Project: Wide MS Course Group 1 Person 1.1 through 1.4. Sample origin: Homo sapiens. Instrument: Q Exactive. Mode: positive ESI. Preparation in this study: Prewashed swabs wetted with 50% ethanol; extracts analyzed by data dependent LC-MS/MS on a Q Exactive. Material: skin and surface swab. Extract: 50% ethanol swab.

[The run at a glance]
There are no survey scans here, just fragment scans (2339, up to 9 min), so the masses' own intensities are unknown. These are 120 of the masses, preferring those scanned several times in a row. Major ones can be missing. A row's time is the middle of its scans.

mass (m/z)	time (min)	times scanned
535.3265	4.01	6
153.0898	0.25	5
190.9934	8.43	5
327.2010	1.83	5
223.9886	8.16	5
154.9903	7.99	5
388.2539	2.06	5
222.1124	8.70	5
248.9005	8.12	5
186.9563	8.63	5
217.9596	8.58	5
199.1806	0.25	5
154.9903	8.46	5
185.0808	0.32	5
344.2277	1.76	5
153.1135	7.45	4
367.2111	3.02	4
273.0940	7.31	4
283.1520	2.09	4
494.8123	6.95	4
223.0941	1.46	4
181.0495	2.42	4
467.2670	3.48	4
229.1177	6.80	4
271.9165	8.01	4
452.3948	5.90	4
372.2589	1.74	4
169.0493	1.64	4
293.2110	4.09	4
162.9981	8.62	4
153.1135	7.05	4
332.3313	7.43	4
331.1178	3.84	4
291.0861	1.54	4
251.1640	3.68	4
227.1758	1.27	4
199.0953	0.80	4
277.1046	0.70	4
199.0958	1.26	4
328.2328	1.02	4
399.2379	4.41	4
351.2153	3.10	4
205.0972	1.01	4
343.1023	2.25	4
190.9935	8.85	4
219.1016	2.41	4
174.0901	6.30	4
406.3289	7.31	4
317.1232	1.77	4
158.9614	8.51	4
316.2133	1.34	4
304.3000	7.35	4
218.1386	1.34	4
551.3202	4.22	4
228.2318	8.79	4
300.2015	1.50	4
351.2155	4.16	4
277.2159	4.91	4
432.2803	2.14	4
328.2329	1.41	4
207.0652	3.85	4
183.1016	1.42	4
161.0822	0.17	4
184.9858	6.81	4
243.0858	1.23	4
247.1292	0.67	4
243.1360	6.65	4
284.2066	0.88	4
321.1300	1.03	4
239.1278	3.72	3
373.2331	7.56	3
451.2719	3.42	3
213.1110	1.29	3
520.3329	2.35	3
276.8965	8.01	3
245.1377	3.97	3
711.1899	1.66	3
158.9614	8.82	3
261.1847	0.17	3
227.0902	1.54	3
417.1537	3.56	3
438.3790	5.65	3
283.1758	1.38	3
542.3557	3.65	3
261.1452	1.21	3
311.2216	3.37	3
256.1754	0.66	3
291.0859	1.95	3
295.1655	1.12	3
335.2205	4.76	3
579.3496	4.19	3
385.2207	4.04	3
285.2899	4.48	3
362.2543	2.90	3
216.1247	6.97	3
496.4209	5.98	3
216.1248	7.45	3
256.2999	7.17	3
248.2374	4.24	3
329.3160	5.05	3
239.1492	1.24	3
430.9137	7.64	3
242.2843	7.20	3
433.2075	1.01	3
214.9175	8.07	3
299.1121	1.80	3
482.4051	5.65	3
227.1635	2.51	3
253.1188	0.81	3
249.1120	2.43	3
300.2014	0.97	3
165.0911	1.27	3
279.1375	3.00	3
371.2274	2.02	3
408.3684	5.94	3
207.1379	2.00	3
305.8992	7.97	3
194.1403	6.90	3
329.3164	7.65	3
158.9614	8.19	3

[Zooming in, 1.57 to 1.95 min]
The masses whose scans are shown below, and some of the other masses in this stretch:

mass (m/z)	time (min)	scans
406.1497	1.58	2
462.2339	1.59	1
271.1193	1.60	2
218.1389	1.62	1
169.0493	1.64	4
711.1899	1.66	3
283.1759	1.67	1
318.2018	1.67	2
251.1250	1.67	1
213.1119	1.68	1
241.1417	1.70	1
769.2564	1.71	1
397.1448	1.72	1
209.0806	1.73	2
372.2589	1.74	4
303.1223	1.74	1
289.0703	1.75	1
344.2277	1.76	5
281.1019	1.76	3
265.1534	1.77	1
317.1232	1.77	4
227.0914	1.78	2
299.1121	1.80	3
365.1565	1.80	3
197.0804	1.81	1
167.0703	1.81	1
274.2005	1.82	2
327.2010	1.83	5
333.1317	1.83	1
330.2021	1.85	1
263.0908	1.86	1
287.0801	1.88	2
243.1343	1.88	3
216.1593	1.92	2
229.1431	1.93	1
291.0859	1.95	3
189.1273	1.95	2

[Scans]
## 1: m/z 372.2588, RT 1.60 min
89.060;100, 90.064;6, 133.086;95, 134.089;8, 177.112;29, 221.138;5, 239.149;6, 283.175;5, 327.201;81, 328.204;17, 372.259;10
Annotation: C16H38NO8+; most likely C16H34O8 as [M+NH4]+. No structure assigned. Estimated probability 0.87. Likely class: Organooxygen compounds.
Peaks:
- m/z 372.259 C16H38NO8+ (precursor)
- m/z 327.201 C14H31O8+ (loss of C2H7N)
- m/z 283.175 C12H27O7+ (loss of C4H11NO)
- m/z 239.149 C10H23O6+
- m/z 177.112 C8H17O4+
- m/z 133.086 C6H13O3+
- m/z 89.060 C4H9O2+

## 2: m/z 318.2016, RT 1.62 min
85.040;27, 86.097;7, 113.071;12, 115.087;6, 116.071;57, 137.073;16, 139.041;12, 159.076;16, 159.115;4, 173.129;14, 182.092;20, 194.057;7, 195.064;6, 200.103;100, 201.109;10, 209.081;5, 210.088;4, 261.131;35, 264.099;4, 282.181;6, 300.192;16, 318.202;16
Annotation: Best ion formula, uncertain: C14H28N3O5+. Estimated probability 0.61.
Peaks:
- m/z 318.202 C14H28N3O5+ (precursor)
- m/z 300.192 C14H26N3O4+ (loss of H2O)
- m/z 282.181 C14H24N3O3+ (loss of 2 H2O)
- m/z 200.103 C8H14N3O3+
- m/z 173.129 C8H17N2O2+
- m/z 159.076 C6H11N2O3+
- m/z 116.071 C5H10NO2+
- m/z 115.087 C5H11N2O+
- m/z 113.071 C5H9N2O+
- m/z 86.097 C5H12N+
- m/z 85.040 C3H5N2O+

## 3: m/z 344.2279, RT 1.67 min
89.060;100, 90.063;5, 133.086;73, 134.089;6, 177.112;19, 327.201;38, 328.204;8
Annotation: C14H30O8, seen as [M+NH4]+; assigned to heptaethylene glycol, OCCOCCOCCOCCOCCOCCOCCO. Estimated probability 0.96. Likely class: Organooxygen compounds.
Peaks:
- m/z 327.201 C14H31O8+ (loss of NH3)
- m/z 177.112 C8H17O4+
- m/z 133.086 C6H13O3+
- m/z 89.060 C4H9O2+
Chance of each structure for C14H30O8 [M+NH4]+:
- heptaethylene glycol, OCCOCCOCCOCCOCCOCCOCCO, p=96%
- something else, p=4%

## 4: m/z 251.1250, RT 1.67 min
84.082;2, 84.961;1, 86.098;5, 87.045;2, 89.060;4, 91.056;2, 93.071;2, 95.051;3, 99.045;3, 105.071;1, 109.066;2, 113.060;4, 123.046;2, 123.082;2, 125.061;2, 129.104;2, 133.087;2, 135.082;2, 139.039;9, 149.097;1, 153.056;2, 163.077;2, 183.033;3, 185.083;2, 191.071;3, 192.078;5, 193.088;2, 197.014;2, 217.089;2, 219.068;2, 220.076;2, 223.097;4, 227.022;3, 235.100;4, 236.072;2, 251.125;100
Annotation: By mass alone: 113.060 C6H9O2+, 89.060 C4H9O2+. Often a marker: 89.060 (polyethylene glycol unit); isomers are possible.

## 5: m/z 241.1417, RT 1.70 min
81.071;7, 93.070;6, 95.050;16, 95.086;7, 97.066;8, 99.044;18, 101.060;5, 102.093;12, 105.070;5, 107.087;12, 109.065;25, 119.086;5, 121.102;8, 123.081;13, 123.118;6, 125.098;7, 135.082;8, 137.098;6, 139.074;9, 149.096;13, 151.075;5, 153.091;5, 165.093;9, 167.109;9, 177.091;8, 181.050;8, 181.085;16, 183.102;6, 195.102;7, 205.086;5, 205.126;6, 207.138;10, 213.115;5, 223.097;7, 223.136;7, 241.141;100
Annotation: By mass alone: 149.096 C10H13O+, 123.081 C8H11O+, 119.086 C9H11+, 101.060 C5H9O2+.

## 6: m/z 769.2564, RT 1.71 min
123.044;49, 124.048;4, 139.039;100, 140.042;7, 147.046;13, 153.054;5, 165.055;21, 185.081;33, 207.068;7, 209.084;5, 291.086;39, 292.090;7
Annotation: Best ion formula, uncertain: C35H45O19+. Estimated probability 0.67.
Peaks:
- m/z 291.086 C15H15O6+
- m/z 185.081 C9H13O4+
- m/z 165.055 C9H9O3+
- m/z 153.054 C8H9O3+
- m/z 139.039 C7H7O3+
- m/z 123.044 C7H7O2+

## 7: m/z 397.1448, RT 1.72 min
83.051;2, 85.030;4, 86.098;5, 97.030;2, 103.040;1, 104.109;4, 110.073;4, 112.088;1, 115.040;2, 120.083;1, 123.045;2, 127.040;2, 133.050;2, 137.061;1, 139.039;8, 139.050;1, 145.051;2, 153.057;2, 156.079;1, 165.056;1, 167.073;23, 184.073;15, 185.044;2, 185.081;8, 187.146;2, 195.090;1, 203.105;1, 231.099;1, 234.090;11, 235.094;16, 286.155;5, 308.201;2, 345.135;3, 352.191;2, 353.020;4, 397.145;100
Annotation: Precursor loses C6H10O5 to 235.094. By mass alone: 139.039 C7H7O3+.

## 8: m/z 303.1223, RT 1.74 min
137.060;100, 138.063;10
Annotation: C17H19O5+; most likely C17H18O5 as [M+H]+. No structure assigned. Estimated probability 0.98.
Peaks:
- m/z 137.060 C8H9O2+

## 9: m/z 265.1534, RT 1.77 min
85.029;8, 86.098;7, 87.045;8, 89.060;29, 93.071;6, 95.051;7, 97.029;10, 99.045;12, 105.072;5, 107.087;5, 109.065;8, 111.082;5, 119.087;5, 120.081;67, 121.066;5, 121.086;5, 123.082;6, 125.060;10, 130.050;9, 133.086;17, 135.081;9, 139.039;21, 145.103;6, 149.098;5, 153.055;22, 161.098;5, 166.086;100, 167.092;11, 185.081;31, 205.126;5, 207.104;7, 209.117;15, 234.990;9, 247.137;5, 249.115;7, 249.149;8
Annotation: C14H21N2O3+; most likely C14H20N2O3 as [M+H]+. No structure assigned. Estimated probability 0.79. Likely class: Carboxylic acids and derivatives.
Peaks:
- m/z 209.117 C12H17O3+ (loss of C2H4N2)
- m/z 166.086 C9H12NO2+ (loss of C5H9NO)
- m/z 153.055 C8H9O3+
- m/z 139.039 C7H7O3+
- m/z 135.081 C9H11O+
- m/z 130.050 C5H8NO3+
- m/z 125.060 C7H9O2+
- m/z 120.081 C8H10N+
- m/z 109.065 C7H9O+
- m/z 99.045 C5H7O2+
- m/z 97.029 C5H5O2+
- m/z 87.045 C4H7O2+
- m/z 85.029 C4H5O2+
Chance of each structure for C14H20N2O3 [M+H]+:
- Valylphenylalanine, CC(C)C(N)C(=O)NC(Cc1ccccc1)C(=O)O, p=11%
- something else, p=89%

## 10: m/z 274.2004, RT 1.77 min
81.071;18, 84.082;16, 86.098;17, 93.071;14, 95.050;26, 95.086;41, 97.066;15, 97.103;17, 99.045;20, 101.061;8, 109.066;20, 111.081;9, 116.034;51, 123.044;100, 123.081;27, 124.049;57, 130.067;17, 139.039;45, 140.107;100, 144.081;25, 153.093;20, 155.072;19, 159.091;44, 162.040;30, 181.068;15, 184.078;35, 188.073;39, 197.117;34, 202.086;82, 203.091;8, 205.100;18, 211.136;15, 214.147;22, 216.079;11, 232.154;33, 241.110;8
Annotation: Best ion formula, uncertain: C14H28NO4+. A better scan would help confirm this.

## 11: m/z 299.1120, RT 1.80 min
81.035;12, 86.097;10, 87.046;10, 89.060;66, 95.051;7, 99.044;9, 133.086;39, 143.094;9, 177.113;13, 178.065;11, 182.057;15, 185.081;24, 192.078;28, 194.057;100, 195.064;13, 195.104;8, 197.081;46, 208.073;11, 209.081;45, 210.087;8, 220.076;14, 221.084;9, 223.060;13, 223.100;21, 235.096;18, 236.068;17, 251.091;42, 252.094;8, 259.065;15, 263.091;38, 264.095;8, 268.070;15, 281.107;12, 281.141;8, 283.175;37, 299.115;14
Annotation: Precursor loses CH5N to 268.070, 2 H2O to 263.091, CH2O2 + H2O to 235.096. By mass alone: 133.086 C6H13O3+, 99.044 C5H7O2+, 89.060 C4H9O2+, 86.097 C5H12N+. Often a marker: 133.086 (polyethylene glycol unit), 89.060 (polyethylene glycol unit); isomers are possible.

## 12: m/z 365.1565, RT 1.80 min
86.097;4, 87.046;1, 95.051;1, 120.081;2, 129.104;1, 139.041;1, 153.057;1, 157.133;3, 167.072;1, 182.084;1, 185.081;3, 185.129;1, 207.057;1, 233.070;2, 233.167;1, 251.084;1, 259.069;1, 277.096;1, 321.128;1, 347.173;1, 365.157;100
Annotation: Elutes with scan 3, and the two masses fit one molecule, C14H30O8, as [M+NH4]+ there and [M+K]+ here. Going by this scan only: By mass alone: 120.081 C8H10N+, 86.097 C5H12N+. Often a marker: 120.081 (phenylalanine immonium), 86.097 (leucine or isoleucine immonium); isomers are possible.

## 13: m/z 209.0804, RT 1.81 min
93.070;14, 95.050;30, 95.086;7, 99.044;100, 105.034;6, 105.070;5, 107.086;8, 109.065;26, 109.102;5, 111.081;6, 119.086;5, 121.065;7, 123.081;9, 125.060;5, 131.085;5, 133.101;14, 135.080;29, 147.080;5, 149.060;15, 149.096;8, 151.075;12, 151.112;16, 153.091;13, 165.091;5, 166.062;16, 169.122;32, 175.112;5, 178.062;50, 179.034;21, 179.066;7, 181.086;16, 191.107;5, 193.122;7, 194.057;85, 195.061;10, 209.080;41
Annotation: C11H13O4+; most likely C11H12O4 as [M+H]+. No structure assigned. Estimated probability 0.82.
Peaks:
- m/z 209.080 C11H13O4+ (precursor)
- m/z 194.057 C10H10O4+•
- m/z 181.086 C10H13O3+ (loss of CO)
- m/z 179.034 C9H7O4+ (loss of C2H6)
- m/z 178.062 C10H10O3+•
- m/z 166.062 C9H10O3+•
- m/z 165.091 C10H13O2+ (loss of CO2)
- m/z 153.091 C9H13O2+ (loss of C2O2)
- m/z 151.075 C9H11O2+ (loss of C2H2O2)
- m/z 149.060 C9H9O2+ (loss of C2H4O2)
- m/z 147.080 C10H11O+ (loss of CH2O3)
- m/z 135.080 C9H11O+ (loss of C2H2O3)
- m/z 131.085 C10H11+ (loss of CH2O4)
- m/z 125.060 C7H9O2+ (loss of C4H4O2)
- m/z 123.081 C8H11O+ (loss of C3H2O3)
- m/z 121.065 C8H9O+ (loss of C3H4O3)
- m/z 119.086 C9H11+ (loss of C2H2O4)
- m/z 111.081 C7H11O+ (loss of C4H2O3)
- m/z 109.102 C8H13+ (loss of C3O4)
- m/z 109.065 C7H9O+
- m/z 107.086 C8H11+
- m/z 105.070 C8H9+
- m/z 105.034 C7H5O+
- m/z 99.044 C5H7O2+
- m/z 95.086 C7H11+
- m/z 95.050 C6H7O+
- m/z 93.070 C7H9+
Chance of each structure for C11H12O4 [M+H]+:
- 4,6,7-trimethoxy-1-benzofuran, COc1cc(OC)c2ccoc2c1OC, p=21%
- 4,5,7-trimethoxy-2-benzofuran, COc1cc(OC)c2cocc2c1OC, p=4%
- 4,5,6-trimethoxy-1-benzofuran, COc1cc2occc2c(OC)c1OC, p=4%
- something else, p=71%

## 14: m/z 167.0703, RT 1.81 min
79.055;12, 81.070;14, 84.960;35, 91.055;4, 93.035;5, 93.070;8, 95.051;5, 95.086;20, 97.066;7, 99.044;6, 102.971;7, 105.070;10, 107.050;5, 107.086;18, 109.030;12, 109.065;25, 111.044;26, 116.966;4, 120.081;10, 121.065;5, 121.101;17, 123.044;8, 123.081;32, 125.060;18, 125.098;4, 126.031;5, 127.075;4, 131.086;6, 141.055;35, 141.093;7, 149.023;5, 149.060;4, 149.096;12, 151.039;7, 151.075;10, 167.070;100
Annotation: Precursor loses C2H2O to 125.060, CO2 to 123.081, C2H2O3 to 93.070, C3H2O3 to 81.070. By mass alone: 141.055 C7H9O3+, 127.075 C7H11O2+, 125.060 C7H9O2+, 123.081 C8H11O+, 123.044 C7H7O2+, 121.065 C8H9O+, 111.044 C6H7O2+, 109.065 C7H9O+, 107.086 C8H11+, 107.050 C7H7O+, 105.070 C8H9+, 99.044 C5H7O2+, 95.086 C7H11+, 93.070 C7H9+, 91.055 C7H7+, 81.070 C6H9+, 79.055 C6H7+.

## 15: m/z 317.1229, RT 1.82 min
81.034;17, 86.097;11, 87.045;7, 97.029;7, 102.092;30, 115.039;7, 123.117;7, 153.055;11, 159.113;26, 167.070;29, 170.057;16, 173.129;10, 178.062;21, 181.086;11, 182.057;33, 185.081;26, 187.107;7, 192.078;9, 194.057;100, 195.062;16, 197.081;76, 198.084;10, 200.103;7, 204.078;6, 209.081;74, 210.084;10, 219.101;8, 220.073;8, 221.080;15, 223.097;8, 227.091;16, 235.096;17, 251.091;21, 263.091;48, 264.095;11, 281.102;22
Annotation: Precursor loses 2 H2O to 281.102, 3 H2O to 263.091, C5H8O4 to 185.081. By mass alone: 153.055 C8H9O3+, 123.117 C9H15+, 115.039 C5H7O3+, 102.092 C5H12NO+, 97.029 C5H5O2+, 87.045 C4H7O2+, 86.097 C5H12N+, 81.034 C5H5O+.

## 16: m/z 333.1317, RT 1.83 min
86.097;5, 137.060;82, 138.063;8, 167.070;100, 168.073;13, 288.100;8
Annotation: Composition C18H21O6+; not identified further. Estimated probability 1.00.
Peaks:
- m/z 167.070 C9H11O3+
- m/z 137.060 C8H9O2+

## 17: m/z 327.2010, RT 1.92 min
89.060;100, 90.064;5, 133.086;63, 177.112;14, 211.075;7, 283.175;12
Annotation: This mass peaks at the same time as that of scan 3, and together they fit one molecule, C14H30O8, as [M+NH4]+ there and [M+H]+ here. The ion is then C14H31O8+.
Peaks:
- m/z 283.175 C12H27O7+ (loss of C2H4O)
- m/z 177.112 C8H17O4+
- m/z 133.086 C6H13O3+
- m/z 89.060 C4H9O2+

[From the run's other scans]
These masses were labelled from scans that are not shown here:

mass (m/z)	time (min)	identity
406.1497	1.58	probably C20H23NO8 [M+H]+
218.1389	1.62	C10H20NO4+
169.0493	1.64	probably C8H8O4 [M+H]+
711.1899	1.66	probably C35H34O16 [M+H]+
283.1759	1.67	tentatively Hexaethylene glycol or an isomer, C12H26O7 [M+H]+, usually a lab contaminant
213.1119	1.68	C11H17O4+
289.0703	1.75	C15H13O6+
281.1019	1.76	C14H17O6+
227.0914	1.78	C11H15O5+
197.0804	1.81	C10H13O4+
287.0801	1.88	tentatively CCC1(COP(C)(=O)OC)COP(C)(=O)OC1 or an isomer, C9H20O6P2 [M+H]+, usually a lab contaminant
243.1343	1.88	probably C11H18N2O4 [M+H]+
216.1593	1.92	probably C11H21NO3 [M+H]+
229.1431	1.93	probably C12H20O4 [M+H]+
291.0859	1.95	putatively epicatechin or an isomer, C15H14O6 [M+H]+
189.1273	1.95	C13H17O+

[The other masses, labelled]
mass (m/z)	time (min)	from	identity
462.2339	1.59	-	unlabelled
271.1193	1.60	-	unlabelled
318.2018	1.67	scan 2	tentatively C14H28N3O5+
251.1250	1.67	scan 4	unlabelled
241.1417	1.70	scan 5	unlabelled
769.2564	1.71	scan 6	tentatively C35H45O19+
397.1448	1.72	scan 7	unlabelled
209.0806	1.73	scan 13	probably C11H12O4 [M+H]+
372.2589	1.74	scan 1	probably C16H34O8 [M+NH4]+, in a PEG-type series, so probably a contaminant
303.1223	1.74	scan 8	probably C17H18O5 [M+H]+
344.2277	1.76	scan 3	heptaethylene glycol, C14H30O8 [M+NH4]+, usually a lab contaminant
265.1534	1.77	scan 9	probably C14H20N2O3 [M+H]+
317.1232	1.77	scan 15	unlabelled
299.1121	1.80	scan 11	unlabelled
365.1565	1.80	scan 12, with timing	probably [M+K]+ of the molecule that gives 344.2277 (heptaethylene glycol), usually a lab contaminant
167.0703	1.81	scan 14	unlabelled
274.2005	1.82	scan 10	tentatively C14H28NO4+
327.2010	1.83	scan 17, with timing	probably [M+H]+ of the molecule that gives 344.2277 (heptaethylene glycol), usually a lab contaminant
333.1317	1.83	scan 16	C18H21O6+
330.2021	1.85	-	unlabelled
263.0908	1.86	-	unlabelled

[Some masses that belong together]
- At 1.76 min, 3 masses probably come from one molecule, heptaethylene glycol (C14H30O8), usually a lab contaminant: 344.2277 [M+NH4]+, 327.2010 [M+H]+ and 365.1565 [M+K]+.